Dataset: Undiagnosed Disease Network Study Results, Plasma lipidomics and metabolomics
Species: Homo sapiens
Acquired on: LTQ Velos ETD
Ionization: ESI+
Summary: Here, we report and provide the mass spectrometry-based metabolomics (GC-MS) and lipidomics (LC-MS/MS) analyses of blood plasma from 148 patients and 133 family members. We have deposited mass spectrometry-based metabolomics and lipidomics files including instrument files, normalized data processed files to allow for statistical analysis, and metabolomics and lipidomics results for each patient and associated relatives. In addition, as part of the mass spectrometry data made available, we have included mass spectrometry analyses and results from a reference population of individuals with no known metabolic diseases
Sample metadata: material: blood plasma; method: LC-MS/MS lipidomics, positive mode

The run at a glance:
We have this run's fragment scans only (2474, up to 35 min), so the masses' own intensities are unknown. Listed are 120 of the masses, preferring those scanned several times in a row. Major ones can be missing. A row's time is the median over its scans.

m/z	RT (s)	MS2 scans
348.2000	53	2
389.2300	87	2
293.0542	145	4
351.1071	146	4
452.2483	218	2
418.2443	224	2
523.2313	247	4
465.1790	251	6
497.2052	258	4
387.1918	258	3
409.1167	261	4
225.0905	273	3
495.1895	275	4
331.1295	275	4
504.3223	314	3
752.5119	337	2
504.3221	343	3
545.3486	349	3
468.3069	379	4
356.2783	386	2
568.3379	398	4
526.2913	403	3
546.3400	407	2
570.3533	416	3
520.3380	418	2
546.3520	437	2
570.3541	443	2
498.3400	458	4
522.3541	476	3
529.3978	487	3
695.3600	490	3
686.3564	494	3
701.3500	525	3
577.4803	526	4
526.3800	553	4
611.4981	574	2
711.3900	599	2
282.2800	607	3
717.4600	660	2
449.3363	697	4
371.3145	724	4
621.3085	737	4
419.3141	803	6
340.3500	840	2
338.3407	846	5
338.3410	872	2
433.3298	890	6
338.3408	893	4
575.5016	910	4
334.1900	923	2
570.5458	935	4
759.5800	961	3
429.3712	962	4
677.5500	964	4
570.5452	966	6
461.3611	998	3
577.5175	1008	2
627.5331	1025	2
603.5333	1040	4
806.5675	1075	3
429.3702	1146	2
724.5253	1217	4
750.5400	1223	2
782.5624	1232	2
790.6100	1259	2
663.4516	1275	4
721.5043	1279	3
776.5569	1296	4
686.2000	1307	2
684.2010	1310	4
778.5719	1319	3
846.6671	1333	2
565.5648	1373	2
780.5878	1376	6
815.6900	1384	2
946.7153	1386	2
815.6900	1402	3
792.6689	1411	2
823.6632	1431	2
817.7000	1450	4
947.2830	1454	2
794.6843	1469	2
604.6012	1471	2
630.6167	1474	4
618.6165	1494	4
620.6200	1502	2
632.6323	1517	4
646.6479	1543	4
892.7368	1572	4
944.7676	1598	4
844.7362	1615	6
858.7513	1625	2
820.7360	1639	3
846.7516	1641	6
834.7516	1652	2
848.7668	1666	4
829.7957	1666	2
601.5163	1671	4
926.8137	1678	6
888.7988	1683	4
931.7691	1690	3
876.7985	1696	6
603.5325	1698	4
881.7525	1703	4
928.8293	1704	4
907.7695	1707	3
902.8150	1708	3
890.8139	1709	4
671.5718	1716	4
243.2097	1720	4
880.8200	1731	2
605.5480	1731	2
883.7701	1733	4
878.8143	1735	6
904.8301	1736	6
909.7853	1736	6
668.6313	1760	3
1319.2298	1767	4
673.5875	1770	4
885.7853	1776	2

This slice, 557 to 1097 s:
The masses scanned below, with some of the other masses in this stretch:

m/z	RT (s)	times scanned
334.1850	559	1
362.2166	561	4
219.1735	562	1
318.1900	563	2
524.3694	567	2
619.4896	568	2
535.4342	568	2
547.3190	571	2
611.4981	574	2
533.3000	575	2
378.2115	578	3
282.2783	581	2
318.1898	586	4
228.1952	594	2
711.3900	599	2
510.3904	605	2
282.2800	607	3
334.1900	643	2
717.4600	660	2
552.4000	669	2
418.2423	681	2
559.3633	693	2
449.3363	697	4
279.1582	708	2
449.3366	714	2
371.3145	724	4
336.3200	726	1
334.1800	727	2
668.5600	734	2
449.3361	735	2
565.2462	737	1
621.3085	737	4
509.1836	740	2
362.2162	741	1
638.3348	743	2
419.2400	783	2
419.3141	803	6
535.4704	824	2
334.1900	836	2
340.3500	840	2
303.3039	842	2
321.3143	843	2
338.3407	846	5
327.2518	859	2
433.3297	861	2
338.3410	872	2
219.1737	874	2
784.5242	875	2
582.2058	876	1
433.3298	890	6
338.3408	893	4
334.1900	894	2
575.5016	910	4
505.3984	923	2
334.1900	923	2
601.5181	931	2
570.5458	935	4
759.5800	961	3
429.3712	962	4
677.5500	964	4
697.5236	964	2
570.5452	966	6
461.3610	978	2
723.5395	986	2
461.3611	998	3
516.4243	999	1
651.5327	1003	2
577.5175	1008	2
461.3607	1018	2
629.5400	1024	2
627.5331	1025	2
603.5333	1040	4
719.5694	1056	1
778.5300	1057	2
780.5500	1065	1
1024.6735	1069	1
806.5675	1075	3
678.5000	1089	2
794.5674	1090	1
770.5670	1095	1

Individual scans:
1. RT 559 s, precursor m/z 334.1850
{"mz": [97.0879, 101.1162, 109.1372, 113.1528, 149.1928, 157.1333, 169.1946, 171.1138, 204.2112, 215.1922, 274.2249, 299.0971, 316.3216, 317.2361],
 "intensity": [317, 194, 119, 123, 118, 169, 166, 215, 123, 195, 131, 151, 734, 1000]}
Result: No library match. Formula: undetermined. Low-mass fragments fit 169.1946 C12H25+, 157.1333 C8H17N2O+.

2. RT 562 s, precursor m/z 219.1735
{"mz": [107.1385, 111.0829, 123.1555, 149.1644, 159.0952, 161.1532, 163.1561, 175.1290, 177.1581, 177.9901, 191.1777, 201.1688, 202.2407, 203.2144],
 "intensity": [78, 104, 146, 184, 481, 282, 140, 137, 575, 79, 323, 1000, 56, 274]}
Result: Ion formula probably C15H23O+. This scan alone may not settle the call. Some main peaks are unassigned, so the spectrum may be mixed.

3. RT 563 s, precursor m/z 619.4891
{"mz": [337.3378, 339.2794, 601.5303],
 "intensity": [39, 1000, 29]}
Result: Ion formula probably C36H68NaO6+. This scan alone may not settle the call.

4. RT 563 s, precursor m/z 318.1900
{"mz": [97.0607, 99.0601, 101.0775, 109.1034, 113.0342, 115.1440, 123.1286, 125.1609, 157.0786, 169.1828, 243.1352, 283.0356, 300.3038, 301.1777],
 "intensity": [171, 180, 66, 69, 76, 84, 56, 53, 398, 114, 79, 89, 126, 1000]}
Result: The ion is C15H28NO6+. This scan alone may not settle the call. Some main peaks are unassigned, so the spectrum may be mixed.

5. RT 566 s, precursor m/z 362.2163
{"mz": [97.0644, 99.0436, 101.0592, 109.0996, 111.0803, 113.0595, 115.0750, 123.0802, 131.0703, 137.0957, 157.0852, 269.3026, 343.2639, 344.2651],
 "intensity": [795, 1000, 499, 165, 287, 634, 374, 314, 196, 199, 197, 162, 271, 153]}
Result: C17H32NO7+; most likely C17H28O7 as [M+NH4]+. No structure assigned.
Peaks: 97.0644: C6H9O+; 99.0436: C5H7O2+; 101.0592: C5H9O2+; 111.0803: C7H11O+; 113.0595: C6H9O2+; 115.0750: C6H11O2+; 123.0802: C8H11O+; 131.0703: C6H11O3+; 137.0957: C9H13O+; 157.0852: C8H13O3+

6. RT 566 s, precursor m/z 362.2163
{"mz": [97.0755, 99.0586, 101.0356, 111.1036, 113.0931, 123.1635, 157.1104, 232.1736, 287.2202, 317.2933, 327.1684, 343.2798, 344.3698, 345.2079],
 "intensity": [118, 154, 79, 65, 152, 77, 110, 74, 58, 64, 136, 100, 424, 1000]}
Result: The ion is C17H32NO7+. This scan alone may not settle the call.

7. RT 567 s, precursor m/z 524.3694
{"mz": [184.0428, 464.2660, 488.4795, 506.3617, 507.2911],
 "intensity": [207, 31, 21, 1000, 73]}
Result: Ion formula probably C26H55NO7P+.

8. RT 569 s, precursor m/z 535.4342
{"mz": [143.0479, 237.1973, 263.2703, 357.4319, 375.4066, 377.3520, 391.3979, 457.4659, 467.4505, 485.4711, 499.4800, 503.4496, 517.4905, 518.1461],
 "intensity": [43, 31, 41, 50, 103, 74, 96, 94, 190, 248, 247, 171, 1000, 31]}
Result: Ion formula probably C33H59O5+. This scan alone may not settle the call. Some main peaks are unassigned, so the spectrum may be mixed.

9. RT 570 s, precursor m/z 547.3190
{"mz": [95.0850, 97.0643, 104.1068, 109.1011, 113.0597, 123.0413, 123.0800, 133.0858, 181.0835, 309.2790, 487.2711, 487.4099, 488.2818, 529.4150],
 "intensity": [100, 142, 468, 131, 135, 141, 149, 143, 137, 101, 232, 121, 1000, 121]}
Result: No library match. Formula: undetermined. Low-mass fragments fit 133.0858 C6H13O3+, 123.0800 C8H11O+, 113.0597 C6H9O2+, 109.1011 C8H13+, 104.1068 C5H14NO+, 97.0643 C6H9O+, 95.0850 C7H11+.

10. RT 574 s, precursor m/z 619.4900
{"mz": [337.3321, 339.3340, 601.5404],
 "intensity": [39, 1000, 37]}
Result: Ion formula probably C36H68NaO6+. This scan alone may not settle the call.

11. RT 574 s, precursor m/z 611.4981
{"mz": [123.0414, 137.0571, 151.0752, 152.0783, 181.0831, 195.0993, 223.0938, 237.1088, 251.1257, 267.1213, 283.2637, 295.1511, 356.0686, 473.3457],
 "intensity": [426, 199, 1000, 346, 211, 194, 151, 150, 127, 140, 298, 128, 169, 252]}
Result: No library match. Formula: undetermined. Low-mass fragments fit 151.0752 C9H11O2+.

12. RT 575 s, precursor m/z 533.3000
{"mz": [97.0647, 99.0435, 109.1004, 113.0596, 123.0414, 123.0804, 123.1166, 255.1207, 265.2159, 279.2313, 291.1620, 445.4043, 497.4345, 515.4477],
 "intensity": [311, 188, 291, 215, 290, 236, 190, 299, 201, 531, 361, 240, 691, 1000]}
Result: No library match. Formula: undetermined. Low-mass fragments fit 123.1166 C9H15+, 123.0804 C8H11O+, 113.0596 C6H9O2+, 109.1004 C8H13+, 99.0435 C5H7O2+, 97.0647 C6H9O+.

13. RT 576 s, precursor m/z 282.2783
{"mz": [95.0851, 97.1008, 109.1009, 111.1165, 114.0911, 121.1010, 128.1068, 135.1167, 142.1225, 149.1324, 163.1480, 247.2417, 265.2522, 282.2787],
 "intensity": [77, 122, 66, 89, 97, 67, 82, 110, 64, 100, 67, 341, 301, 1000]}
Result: Tentatively the lipid FA 18:1 amide (C18H35NO, [M+H]+).
Peaks: 95.0851: C7H11+; 97.1008: C7H13+; 109.1009: C8H13+; 111.1165: C8H15+; 114.0911: C6H12NO+; 121.1010: C9H13+; 128.1068: C7H14NO+; 135.1167: C10H15+; 142.1225: C8H16NO+; 149.1324: C11H17+; 247.2417: C18H31+ loss of H2O + NH3; 265.2522: C18H33O+ loss of NH3; 282.2787: C18H36NO+ (precursor)

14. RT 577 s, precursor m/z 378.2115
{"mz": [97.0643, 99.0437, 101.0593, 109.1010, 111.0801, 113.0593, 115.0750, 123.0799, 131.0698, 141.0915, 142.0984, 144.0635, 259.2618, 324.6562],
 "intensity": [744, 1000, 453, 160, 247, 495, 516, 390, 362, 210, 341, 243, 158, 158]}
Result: Ion formula probably C17H32NO8+. This scan alone may not settle the call.
Peaks: 97.0643: C6H9O+; 99.0437: C5H7O2+; 101.0593: C5H9O2+; 109.1010: C8H13+; 111.0801: C7H11O+; 113.0593: C6H9O2+; 115.0750: C6H11O2+; 123.0799: C8H11O+; 131.0698: C6H11O3+; 141.0915: C8H13O2+

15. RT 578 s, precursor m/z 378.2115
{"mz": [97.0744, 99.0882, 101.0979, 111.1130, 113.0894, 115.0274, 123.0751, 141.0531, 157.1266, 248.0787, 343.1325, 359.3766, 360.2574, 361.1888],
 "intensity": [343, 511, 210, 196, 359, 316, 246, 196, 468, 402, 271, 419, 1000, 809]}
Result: Ion formula probably C17H32NO8+. This scan alone may not settle the call.

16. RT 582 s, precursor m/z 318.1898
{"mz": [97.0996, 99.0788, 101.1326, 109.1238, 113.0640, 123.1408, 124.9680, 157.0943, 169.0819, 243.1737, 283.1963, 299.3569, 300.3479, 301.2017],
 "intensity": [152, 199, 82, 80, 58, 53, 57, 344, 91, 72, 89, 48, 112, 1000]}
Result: The ion is C15H28NO6+. This scan alone may not settle the call. Some main peaks are unassigned, so the spectrum may be mixed.

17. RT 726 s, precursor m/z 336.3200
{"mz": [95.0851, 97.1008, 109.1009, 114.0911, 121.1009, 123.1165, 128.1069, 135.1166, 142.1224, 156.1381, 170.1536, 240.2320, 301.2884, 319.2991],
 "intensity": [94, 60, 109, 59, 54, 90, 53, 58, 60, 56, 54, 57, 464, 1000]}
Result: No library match. Formula: undetermined. Low-mass fragments fit 135.1166 C10H15+, 128.1069 C7H14NO+, 123.1165 C9H15+, 121.1009 C9H13+, 114.0911 C6H12NO+, 109.1009 C8H13+, 97.1008 C7H13+, 95.0851 C7H11+.

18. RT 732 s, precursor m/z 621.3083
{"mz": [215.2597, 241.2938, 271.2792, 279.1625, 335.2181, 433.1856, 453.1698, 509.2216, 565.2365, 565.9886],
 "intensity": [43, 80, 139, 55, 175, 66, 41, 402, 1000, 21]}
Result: The ion is C33H51O7P2+. This scan alone may not settle the call. Some main peaks are unassigned, so the spectrum may be mixed.

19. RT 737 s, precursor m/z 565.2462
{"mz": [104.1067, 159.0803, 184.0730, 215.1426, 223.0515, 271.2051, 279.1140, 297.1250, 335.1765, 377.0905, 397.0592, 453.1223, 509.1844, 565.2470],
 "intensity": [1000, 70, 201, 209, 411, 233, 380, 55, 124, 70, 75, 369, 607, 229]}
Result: Ion formula probably C29H43O7P2+.
Peaks: 159.0803: C11H11O+; 215.1426: C15H19O+; 223.0515: C11H12O3P+; 271.2051: C19H27O+; 279.1140: C15H20O3P+; 297.1250: C15H22O4P+; 335.1765: C19H28O3P+; 377.0905: C15H23O7P2+; 397.0592: C17H19O7P2+; 453.1223: C21H27O7P2+; 509.1844: C25H35O7P2+ loss of C4H8; 565.2470: C29H43O7P2+ (precursor)

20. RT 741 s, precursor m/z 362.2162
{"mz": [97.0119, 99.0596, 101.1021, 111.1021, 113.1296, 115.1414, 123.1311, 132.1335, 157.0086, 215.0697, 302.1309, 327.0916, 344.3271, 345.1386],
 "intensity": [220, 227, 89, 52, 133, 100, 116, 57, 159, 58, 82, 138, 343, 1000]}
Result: The ion is C17H32NO7+. This scan alone may not settle the call. Some main peaks are unassigned, so the spectrum may be mixed.

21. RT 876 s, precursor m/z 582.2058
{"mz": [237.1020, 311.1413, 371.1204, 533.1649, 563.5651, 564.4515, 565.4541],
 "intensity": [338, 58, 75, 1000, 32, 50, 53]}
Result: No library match. Tentative formulas, best first: C29H32N3O10+, score 0.09.

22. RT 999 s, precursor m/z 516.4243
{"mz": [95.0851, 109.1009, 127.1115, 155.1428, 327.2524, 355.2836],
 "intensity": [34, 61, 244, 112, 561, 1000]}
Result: C29H58NO6+; most likely C29H54O6 as [M+NH4]+. No structure assigned. Likely class: Glycerolipids.
Peaks: 109.1009: C8H13+; 127.1115: C8H15O+; 155.1428: C10H19O+; 327.2524: C19H35O4+; 355.2836: C21H39O4+

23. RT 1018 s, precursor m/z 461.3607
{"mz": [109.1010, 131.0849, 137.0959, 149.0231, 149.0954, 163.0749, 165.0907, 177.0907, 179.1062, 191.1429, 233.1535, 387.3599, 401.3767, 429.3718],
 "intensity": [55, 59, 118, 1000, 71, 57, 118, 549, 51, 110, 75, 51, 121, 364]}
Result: Ion formula probably C29H49O4+.
Peaks: 109.1010: C8H13+; 131.0849: C10H11+; 137.0959: C9H13O+; 149.0231: C8H5O3+; 149.0954: C10H13O+; 163.0749: C10H11O2+; 165.0907: C10H13O2+; 177.0907: C11H13O2+; 179.1062: C11H15O2+; 191.1429: C13H19O+; 233.1535: C15H21O2+; 387.3599: C27H47O+ loss of C2H2O3

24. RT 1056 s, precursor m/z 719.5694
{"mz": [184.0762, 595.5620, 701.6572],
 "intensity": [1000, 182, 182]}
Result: Probably SM 34:1;O3, C39H79N2O7P, as [M+H]+. This scan alone may not settle the call.
Peaks: 184.0762: C12H10NO+

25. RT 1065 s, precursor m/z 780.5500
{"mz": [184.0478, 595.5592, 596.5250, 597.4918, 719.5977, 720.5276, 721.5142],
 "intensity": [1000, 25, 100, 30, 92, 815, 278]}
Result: Ion formula probably C44H79NO8P+.

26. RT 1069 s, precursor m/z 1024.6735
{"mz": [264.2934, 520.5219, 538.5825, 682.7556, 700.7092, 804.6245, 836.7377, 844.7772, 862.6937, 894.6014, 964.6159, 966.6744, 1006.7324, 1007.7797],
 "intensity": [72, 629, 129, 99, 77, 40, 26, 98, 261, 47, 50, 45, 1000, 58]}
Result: Ion formula probably C52H98NO18+. This scan alone may not settle the call. Some main peaks are unassigned, so the spectrum may be mixed.

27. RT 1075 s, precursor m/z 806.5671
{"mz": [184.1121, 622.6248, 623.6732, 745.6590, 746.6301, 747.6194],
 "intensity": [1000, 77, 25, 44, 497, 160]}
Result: C46H81NO8P+; most likely C46H80NO8P as [M+H]+. No structure assigned. Likely class: Glycerophospholipids.
Peaks: 184.1121: C13H14N+; 622.6248: C44H80N+

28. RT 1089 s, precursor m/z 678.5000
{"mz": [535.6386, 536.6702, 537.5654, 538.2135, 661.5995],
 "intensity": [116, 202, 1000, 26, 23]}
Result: Reads as inorganic or metal-containing ion. This scan alone may not settle the call.

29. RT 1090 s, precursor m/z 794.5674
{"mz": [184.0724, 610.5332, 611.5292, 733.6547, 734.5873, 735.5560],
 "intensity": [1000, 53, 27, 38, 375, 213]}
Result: Ion formula probably C45H81NO8P+. Likely class: Glycerophospholipids.
Peaks: 184.0724: C5H15NO4P+; 735.5560: C43H78NO6P+•

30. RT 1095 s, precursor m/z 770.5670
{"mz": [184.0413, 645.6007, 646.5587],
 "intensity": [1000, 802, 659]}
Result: Ion formula probably C43H81NO8P+.

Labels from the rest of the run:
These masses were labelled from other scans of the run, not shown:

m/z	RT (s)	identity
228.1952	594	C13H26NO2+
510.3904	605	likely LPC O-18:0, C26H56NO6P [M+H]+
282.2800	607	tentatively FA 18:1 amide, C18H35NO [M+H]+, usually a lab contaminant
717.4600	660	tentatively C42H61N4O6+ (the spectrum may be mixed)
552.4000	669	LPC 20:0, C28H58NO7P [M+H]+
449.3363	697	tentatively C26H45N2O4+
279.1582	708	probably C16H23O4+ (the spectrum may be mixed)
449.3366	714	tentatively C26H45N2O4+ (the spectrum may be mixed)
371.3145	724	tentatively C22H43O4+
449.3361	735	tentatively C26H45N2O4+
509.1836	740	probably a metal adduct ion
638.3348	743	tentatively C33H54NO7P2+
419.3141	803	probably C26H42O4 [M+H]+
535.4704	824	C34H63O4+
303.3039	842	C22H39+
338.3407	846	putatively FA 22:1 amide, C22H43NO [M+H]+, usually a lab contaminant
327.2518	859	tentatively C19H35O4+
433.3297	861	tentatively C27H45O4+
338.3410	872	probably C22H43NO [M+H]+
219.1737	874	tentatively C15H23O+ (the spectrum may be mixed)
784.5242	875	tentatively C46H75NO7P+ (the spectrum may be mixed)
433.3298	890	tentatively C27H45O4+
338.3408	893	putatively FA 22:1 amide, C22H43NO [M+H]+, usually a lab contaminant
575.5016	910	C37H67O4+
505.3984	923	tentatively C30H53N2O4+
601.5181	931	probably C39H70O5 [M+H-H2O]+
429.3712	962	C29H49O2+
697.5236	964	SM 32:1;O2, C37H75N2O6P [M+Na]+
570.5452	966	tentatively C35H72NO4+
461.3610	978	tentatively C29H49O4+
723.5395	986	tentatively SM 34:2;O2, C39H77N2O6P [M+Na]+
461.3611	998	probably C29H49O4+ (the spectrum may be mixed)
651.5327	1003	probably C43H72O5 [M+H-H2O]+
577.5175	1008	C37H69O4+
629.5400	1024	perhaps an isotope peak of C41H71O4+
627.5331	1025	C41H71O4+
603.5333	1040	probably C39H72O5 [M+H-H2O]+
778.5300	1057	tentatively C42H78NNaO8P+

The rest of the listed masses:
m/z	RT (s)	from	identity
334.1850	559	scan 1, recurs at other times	no label (perhaps background, or a peak's tail)
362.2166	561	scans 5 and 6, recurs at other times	probably C17H28O7 [M+NH4]+ (perhaps background, or a peak's tail)
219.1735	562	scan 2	tentatively C15H23O+ (the spectrum may be mixed)
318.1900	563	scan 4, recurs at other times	probably C15H28NO6+ (the spectrum may be mixed) (perhaps background, or a peak's tail)
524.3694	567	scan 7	tentatively C26H55NO7P+
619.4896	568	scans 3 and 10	tentatively C36H68NaO6+
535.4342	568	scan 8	tentatively C33H59O5+ (the spectrum may be mixed)
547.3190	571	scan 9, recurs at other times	no label (perhaps background, or a peak's tail)
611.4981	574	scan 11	no label
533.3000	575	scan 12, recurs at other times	no label (perhaps background, or a peak's tail)
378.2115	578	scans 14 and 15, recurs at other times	tentatively C17H32NO8+ (perhaps background, or a peak's tail)
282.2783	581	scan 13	tentatively FA 18:1 amide, C18H35NO [M+H]+, usually a lab contaminant
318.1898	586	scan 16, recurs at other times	probably C15H28NO6+ (the spectrum may be mixed) (perhaps background, or a peak's tail)
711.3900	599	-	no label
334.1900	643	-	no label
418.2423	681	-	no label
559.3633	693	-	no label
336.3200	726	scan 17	no label
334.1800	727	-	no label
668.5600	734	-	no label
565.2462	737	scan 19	tentatively C29H43O7P2+
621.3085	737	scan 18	probably C33H51O7P2+ (the spectrum may be mixed)
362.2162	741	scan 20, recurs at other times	probably C17H32NO7+ (the spectrum may be mixed) (perhaps background, or a peak's tail)
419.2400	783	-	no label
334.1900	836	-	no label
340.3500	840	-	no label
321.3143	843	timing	probably [M+H-NH3]+ of the molecule that gives 338.3407 (putatively FA 22:1 amide), usually a lab contaminant
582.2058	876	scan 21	no label
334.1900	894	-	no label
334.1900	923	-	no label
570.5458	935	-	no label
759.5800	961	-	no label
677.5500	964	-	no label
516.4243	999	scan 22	probably C29H54O6 [M+NH4]+
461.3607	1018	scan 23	tentatively C29H49O4+
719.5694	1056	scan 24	likely SM 34:1;O3, C39H79N2O7P [M+H]+
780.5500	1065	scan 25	tentatively C44H79NO8P+
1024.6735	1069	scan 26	tentatively C52H98NO18+ (the spectrum may be mixed)
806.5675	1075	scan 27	probably C46H80NO8P [M+H]+
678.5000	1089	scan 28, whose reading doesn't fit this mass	no label
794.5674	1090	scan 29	tentatively C45H81NO8P+
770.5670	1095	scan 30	tentatively C43H81NO8P+

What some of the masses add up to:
- At 846 s, 2 masses probably come from one molecule, putatively FA 22:1 amide (C22H43NO), usually a lab contaminant: 338.3407 [M+H]+ and 321.3143 [M+H-NH3]+.